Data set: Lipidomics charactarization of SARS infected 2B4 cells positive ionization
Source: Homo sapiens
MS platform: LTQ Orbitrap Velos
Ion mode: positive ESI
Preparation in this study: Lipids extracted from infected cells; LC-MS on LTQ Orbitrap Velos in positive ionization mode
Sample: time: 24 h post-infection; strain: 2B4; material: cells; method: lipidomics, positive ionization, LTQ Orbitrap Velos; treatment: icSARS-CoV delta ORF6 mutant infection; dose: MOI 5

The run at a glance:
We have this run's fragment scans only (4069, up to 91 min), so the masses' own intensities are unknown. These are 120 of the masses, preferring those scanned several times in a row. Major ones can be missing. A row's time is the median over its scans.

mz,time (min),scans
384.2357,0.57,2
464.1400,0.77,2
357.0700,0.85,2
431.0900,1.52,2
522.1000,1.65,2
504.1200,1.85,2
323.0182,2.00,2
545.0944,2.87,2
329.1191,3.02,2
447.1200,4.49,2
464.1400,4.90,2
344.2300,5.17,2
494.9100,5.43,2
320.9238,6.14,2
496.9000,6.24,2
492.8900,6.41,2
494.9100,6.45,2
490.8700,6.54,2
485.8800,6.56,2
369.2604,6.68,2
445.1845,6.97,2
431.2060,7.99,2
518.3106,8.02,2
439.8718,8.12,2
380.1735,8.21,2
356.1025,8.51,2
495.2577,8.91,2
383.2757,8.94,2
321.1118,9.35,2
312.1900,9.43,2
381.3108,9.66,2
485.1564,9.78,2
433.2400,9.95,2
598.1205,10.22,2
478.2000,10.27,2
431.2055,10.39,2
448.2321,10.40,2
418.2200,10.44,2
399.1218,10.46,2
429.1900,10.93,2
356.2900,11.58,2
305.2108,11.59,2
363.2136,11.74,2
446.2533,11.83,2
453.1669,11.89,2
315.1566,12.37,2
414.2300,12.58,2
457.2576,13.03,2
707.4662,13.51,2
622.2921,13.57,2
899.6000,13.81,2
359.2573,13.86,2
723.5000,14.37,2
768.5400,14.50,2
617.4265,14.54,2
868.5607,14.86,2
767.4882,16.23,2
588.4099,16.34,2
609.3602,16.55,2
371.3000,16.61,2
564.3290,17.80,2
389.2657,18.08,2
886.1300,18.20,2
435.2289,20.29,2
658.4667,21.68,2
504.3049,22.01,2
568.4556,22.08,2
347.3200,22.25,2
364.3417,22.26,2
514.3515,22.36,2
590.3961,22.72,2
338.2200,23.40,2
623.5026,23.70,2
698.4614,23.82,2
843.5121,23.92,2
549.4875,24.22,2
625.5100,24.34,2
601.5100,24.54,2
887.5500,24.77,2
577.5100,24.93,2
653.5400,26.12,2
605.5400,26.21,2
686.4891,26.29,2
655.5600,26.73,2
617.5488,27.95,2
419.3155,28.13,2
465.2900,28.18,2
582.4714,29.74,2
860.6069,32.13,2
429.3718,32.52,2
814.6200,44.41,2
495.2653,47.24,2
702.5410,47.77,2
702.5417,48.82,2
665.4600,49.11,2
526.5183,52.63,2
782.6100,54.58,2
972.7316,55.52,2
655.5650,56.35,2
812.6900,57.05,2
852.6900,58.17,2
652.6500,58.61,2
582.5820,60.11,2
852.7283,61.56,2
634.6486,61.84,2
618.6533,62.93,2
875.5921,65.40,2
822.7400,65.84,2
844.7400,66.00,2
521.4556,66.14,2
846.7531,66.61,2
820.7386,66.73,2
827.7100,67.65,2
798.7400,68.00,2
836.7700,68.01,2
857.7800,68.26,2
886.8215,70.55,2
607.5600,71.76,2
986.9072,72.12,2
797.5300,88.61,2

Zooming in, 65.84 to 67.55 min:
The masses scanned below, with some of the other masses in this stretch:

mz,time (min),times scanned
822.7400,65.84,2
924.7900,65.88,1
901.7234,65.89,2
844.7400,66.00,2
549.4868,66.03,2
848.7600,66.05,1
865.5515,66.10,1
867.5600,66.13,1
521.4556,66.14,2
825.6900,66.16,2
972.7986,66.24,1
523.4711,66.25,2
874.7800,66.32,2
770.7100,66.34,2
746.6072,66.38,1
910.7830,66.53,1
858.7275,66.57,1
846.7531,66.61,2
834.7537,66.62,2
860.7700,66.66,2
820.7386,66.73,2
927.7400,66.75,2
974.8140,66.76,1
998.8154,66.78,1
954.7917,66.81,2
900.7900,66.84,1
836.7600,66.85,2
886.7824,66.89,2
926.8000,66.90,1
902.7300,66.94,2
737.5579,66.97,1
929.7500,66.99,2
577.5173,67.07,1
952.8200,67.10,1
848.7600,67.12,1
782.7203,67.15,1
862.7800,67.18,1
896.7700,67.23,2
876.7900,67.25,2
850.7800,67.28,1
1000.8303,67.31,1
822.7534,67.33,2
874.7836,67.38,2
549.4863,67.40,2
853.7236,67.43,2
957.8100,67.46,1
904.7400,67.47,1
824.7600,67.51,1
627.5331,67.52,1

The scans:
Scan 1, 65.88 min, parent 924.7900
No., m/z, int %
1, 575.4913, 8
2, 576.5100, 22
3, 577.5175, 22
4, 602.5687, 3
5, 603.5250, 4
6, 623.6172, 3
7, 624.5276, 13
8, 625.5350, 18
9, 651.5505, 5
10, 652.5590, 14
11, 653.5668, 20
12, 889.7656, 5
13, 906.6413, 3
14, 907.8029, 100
Ion formula C59H104NO6+; adduct and structure open. What was isolated is the M+2 isotope of that ion.

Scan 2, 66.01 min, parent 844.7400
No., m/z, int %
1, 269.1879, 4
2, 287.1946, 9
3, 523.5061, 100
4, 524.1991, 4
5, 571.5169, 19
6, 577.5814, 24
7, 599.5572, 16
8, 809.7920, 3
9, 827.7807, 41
Tentative composition C53H98NO6+.
Peaks:
523.5061: C34H67O3+

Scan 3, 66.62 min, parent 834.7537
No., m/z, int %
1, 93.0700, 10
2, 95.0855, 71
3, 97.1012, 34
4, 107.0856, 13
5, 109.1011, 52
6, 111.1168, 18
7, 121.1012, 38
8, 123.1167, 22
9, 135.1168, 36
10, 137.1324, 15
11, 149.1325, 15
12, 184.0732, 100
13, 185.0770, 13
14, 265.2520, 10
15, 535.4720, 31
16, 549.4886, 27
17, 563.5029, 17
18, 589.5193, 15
Lipid: TG 49:2 (C52H96O6, [M+NH4]+). Sum composition; the individual chains are not resolved.
Peaks:
93.0700: C7H9+
95.0855: C7H11+
97.1012: C7H13+
107.0856: C8H11+
109.1011: C8H13+
111.1168: C8H15+
121.1012: C9H13+
123.1167: C9H15+
135.1168: C10H15+
137.1324: C10H17+
149.1325: C11H17+
265.2520: C18H33O+
535.4720: C34H63O4+
549.4886: C35H65O4+
563.5029: C36H67O4+
589.5193: C38H69O4+

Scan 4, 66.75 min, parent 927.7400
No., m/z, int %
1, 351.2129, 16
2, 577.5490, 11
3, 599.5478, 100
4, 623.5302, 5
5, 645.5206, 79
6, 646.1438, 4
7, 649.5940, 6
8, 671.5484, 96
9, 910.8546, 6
Ion formula C59H100NaO6+; adduct and structure open. A better scan would help confirm this.

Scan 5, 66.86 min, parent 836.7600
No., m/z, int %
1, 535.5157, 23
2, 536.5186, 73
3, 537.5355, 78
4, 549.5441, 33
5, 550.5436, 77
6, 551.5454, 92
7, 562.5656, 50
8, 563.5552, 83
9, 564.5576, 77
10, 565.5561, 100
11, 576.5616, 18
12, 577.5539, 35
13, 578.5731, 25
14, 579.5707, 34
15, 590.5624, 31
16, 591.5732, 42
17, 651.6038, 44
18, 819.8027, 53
Tentative composition C52H100NO6+. What was isolated is the M+2 isotope of that ion.

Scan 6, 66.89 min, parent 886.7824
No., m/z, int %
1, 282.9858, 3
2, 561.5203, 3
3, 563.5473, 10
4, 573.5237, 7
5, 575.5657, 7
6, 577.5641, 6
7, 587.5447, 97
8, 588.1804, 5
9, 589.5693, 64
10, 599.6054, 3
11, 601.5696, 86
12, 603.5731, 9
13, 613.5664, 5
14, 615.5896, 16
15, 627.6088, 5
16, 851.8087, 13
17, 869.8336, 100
Ion formula C56H104NO6+; adduct and structure open. A better scan would help confirm this.

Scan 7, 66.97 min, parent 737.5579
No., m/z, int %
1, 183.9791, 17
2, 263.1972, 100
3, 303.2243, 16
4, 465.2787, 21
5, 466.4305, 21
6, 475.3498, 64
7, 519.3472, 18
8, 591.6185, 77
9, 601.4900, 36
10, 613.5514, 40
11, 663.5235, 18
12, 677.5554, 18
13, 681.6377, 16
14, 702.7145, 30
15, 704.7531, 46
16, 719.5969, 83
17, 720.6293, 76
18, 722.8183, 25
Tentative composition C42H78N2O6P+. A better scan would help confirm this.

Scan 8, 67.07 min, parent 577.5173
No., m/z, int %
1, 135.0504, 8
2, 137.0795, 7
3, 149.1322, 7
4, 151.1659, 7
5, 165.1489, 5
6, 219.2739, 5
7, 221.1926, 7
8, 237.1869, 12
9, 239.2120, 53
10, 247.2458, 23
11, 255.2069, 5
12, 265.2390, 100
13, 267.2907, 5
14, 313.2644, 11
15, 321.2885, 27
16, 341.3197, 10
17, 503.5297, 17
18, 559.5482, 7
Ion formula C37H69O4+; adduct and structure open. A better scan would help confirm this. Much of the strong signal is not assigned to this ion.

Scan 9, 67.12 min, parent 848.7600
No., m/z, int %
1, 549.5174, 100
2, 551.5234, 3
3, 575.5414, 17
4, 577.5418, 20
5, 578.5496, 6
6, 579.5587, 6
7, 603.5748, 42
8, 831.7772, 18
Ion formula C53H100NO6+; adduct and structure open. What was isolated is the M+2 isotope of that ion.

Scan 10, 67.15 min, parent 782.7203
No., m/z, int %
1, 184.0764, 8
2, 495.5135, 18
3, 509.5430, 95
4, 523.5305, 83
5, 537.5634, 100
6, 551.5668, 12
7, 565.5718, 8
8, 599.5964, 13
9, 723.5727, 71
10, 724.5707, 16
Ion formula C48H96NO6+; adduct and structure open. A better scan would help confirm this.

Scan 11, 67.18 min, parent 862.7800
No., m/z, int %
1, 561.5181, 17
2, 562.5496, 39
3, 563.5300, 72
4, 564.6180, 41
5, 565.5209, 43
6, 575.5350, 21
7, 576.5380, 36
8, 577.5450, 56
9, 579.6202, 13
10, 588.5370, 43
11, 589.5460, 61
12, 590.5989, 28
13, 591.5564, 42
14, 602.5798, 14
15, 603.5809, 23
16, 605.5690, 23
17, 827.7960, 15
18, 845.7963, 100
Tentative composition C54H104NO6+. A better scan would help confirm this.

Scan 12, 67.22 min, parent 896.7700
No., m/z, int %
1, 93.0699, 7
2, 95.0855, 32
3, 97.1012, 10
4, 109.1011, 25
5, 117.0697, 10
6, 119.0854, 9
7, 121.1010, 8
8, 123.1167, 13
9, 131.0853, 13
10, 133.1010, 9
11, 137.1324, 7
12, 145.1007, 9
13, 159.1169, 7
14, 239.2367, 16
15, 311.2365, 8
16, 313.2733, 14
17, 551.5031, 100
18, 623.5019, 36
triacylglycerol; TG 54:6; C57H98O6; [M+NH4]+.
Peaks:
93.0699: C7H9+
95.0855: C7H11+
97.1012: C7H13+
109.1011: C8H13+
117.0697: C9H9+
119.0854: C9H11+
121.1010: C9H13+
123.1167: C9H15+
131.0853: C10H11+
133.1010: C10H13+
137.1324: C10H17+
145.1007: C11H13+
159.1169: C12H15+
239.2367: C16H31O+
311.2365: C22H31O+
313.2733: C19H37O3+
551.5031: C35H67O4+
623.5019: C41H67O4+

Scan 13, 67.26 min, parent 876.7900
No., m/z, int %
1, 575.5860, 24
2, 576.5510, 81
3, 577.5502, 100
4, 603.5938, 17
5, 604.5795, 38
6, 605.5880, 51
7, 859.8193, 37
Tentative composition C55H104NO6+. What was isolated is the M+2 isotope of that ion.

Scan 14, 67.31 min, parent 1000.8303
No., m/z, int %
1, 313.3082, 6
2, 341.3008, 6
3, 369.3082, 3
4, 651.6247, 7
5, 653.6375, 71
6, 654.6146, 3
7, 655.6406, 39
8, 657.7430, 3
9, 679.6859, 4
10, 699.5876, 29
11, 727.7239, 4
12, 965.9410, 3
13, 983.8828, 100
Tentative composition C65H110NO6+.

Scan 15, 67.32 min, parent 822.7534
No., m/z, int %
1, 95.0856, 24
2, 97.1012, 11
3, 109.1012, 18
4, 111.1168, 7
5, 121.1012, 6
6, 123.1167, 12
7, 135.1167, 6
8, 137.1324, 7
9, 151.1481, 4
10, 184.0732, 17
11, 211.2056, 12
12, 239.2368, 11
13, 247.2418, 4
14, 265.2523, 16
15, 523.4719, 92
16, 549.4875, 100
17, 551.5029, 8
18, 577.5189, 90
Lipid: TG 48:1 (C51H96O6, [M+NH4]+).
Peaks:
95.0856: C7H11+
97.1012: C7H13+
109.1012: C8H13+
111.1168: C8H15+
121.1012: C9H13+
123.1167: C9H15+
135.1167: C10H15+
137.1324: C10H17+
211.2056: C14H27O+
239.2368: C16H31O+
247.2418: C18H31+
265.2523: C18H33O+
523.4719: C33H63O4+
549.4875: C35H65O4+
551.5029: C35H67O4+
577.5189: C37H69O4+

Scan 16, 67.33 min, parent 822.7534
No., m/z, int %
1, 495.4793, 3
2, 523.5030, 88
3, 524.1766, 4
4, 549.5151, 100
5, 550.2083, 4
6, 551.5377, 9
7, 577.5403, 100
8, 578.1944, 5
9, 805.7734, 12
Tentative composition C51H100NO6+.

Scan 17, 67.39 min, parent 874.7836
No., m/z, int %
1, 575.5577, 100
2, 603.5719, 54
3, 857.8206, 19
Ion formula C55H104NO6+; adduct and structure open. A better scan would help confirm this.

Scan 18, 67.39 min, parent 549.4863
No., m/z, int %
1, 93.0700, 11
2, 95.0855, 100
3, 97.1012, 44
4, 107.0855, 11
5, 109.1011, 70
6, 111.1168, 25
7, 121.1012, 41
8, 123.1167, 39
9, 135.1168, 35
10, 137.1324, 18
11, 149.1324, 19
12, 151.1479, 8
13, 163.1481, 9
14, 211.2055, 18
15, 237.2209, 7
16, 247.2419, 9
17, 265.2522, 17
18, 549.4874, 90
Ion formula C35H65O4+; adduct and structure open. Estimated probability 0.99.
Peaks:
93.0700: C7H9+
95.0855: C7H11+
97.1012: C7H13+
107.0855: C8H11+
109.1011: C8H13+
111.1168: C8H15+
121.1012: C9H13+
123.1167: C9H15+
135.1168: C10H15+
137.1324: C10H17+
149.1324: C11H17+
151.1479: C11H19+
163.1481: C12H19+
211.2055: C14H27O+
237.2209: C16H29O+
247.2419: C18H31+
265.2522: C18H33O+
549.4874: C35H65O4+ precursor

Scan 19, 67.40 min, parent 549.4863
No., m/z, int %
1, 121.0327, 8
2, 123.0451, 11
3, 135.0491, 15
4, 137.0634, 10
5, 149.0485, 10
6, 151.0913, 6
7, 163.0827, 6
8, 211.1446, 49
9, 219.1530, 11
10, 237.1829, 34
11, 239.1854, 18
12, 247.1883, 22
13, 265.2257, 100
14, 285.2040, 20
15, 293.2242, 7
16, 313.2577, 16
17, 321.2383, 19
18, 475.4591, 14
Ion formula C35H65O4+; adduct and structure open. A better scan would help confirm this. Much of the strong signal is not assigned to this ion.

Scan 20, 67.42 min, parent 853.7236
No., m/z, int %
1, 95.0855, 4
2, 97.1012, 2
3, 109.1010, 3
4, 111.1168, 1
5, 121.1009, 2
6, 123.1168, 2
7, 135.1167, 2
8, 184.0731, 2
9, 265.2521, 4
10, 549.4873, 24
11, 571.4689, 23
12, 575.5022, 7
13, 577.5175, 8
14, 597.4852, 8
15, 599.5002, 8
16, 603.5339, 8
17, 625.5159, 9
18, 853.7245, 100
C53H98NaO6+; most likely C53H98O6 as [M+Na]+. No structure assigned. Estimated probability 0.94.
Peaks:
95.0855: C7H11+
97.1012: C7H13+
109.1010: C8H13+
111.1168: C8H15+
121.1009: C9H13+
123.1168: C9H15+
135.1167: C10H15+
265.2521: C18H33O+
549.4873: C35H65O4+
571.4689: C35H64NaO4+
597.4852: C37H66NaO4+
599.5002: C37H68NaO4+
625.5159: C39H70NaO4+
853.7245: C53H98NaO6+ precursor

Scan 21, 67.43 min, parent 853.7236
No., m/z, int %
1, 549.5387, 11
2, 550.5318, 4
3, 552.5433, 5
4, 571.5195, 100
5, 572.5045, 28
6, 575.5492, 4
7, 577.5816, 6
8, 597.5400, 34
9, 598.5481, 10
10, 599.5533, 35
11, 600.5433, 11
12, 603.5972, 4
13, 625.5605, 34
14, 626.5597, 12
Ion formula C53H98NaO6+; adduct and structure open. A better scan would help confirm this.

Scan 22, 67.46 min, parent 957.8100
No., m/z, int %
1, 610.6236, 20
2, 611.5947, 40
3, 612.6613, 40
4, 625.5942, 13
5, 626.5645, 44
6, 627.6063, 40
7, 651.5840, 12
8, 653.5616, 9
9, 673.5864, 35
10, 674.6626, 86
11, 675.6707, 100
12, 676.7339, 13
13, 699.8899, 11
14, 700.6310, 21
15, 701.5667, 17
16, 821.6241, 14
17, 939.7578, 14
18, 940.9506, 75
C60H109O8+; most likely C60H108O8 as [M+H]+. No structure assigned.

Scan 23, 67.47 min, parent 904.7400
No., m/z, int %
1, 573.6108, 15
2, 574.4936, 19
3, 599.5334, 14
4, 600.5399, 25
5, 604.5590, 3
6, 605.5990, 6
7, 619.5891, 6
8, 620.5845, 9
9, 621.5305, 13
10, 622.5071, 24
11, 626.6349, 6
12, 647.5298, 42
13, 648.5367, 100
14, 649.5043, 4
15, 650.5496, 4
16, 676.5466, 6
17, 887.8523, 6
Tentative composition C57H100NaO6+. What was isolated is the M+1 isotope of that ion.

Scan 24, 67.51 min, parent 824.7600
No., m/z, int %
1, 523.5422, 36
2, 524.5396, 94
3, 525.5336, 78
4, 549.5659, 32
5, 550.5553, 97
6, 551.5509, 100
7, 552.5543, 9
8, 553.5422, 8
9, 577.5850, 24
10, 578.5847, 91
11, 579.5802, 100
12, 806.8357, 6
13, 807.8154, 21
Tentative composition C51H100NO6+. What was isolated is the M+2 isotope of that ion.

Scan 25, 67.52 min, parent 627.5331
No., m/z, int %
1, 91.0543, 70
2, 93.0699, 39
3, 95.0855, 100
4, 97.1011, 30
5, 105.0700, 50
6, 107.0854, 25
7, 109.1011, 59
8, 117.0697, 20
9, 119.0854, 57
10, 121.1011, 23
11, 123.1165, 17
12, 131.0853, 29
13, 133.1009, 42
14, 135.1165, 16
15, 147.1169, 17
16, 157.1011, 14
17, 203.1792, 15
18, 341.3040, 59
C41H71O4+; most likely C41H72O5 as [M+H-H2O]+. No structure assigned. Estimated probability 0.94.
Peaks:
91.0543: C7H7+
93.0699: C7H9+
95.0855: C7H11+
97.1011: C7H13+
105.0700: C8H9+
107.0854: C8H11+
109.1011: C8H13+
117.0697: C9H9+
119.0854: C9H11+
121.1011: C9H13+
123.1165: C9H15+
131.0853: C10H11+
133.1009: C10H13+
135.1165: C10H15+
147.1169: C11H15+
157.1011: C12H13+
203.1792: C15H23+
341.3040: C21H41O3+

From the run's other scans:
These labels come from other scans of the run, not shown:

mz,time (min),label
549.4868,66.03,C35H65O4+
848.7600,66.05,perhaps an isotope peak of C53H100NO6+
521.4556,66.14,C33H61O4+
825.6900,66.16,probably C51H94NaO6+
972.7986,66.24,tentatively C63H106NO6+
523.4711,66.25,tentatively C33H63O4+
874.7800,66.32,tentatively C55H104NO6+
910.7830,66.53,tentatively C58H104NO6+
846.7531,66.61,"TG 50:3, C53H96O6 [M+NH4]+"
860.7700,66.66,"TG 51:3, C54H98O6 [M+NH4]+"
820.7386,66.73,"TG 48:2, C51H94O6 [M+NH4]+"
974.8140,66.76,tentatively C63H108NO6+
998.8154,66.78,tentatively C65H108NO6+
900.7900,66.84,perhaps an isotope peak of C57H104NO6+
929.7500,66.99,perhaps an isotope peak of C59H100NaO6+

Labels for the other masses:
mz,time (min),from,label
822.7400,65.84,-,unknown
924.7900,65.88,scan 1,perhaps an isotope peak of C59H104NO6+
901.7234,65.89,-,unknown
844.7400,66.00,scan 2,tentatively C53H98NO6+
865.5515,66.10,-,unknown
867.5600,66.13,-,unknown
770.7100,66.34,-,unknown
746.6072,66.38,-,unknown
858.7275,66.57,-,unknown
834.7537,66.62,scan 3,"TG 49:2, C52H96O6 [M+NH4]+"
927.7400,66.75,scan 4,probably C59H100NaO6+
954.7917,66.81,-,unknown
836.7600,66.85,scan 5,perhaps an isotope peak of C52H100NO6+
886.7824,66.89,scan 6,probably C56H104NO6+
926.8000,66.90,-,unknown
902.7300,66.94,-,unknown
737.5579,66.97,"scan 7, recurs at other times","tentatively C42H78N2O6P+ (perhaps background, or a peak's tail)"
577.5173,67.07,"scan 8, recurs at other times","probably C37H69O4+ (the spectrum may be mixed) (perhaps background, or a peak's tail)"
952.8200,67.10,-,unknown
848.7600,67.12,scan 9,perhaps an isotope peak of C53H100NO6+
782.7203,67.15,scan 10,probably C48H96NO6+
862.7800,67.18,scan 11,tentatively C54H104NO6+
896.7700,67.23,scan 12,"TG 54:6, C57H98O6 [M+NH4]+"
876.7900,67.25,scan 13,perhaps an isotope peak of C55H104NO6+
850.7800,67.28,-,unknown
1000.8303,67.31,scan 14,tentatively C65H110NO6+
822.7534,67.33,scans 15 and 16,"TG 48:1, C51H96O6 [M+NH4]+"
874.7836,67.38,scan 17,probably C55H104NO6+
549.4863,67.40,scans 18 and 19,C35H65O4+
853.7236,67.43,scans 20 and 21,probably C53H98O6 [M+Na]+
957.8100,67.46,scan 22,probably C60H108O8 [M+H]+
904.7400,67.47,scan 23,perhaps an isotope peak of C57H100NaO6+
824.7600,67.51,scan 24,perhaps an isotope peak of C51H100NO6+
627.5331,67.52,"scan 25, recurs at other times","probably C41H72O5 [M+H-H2O]+ (perhaps background, or a peak's tail)"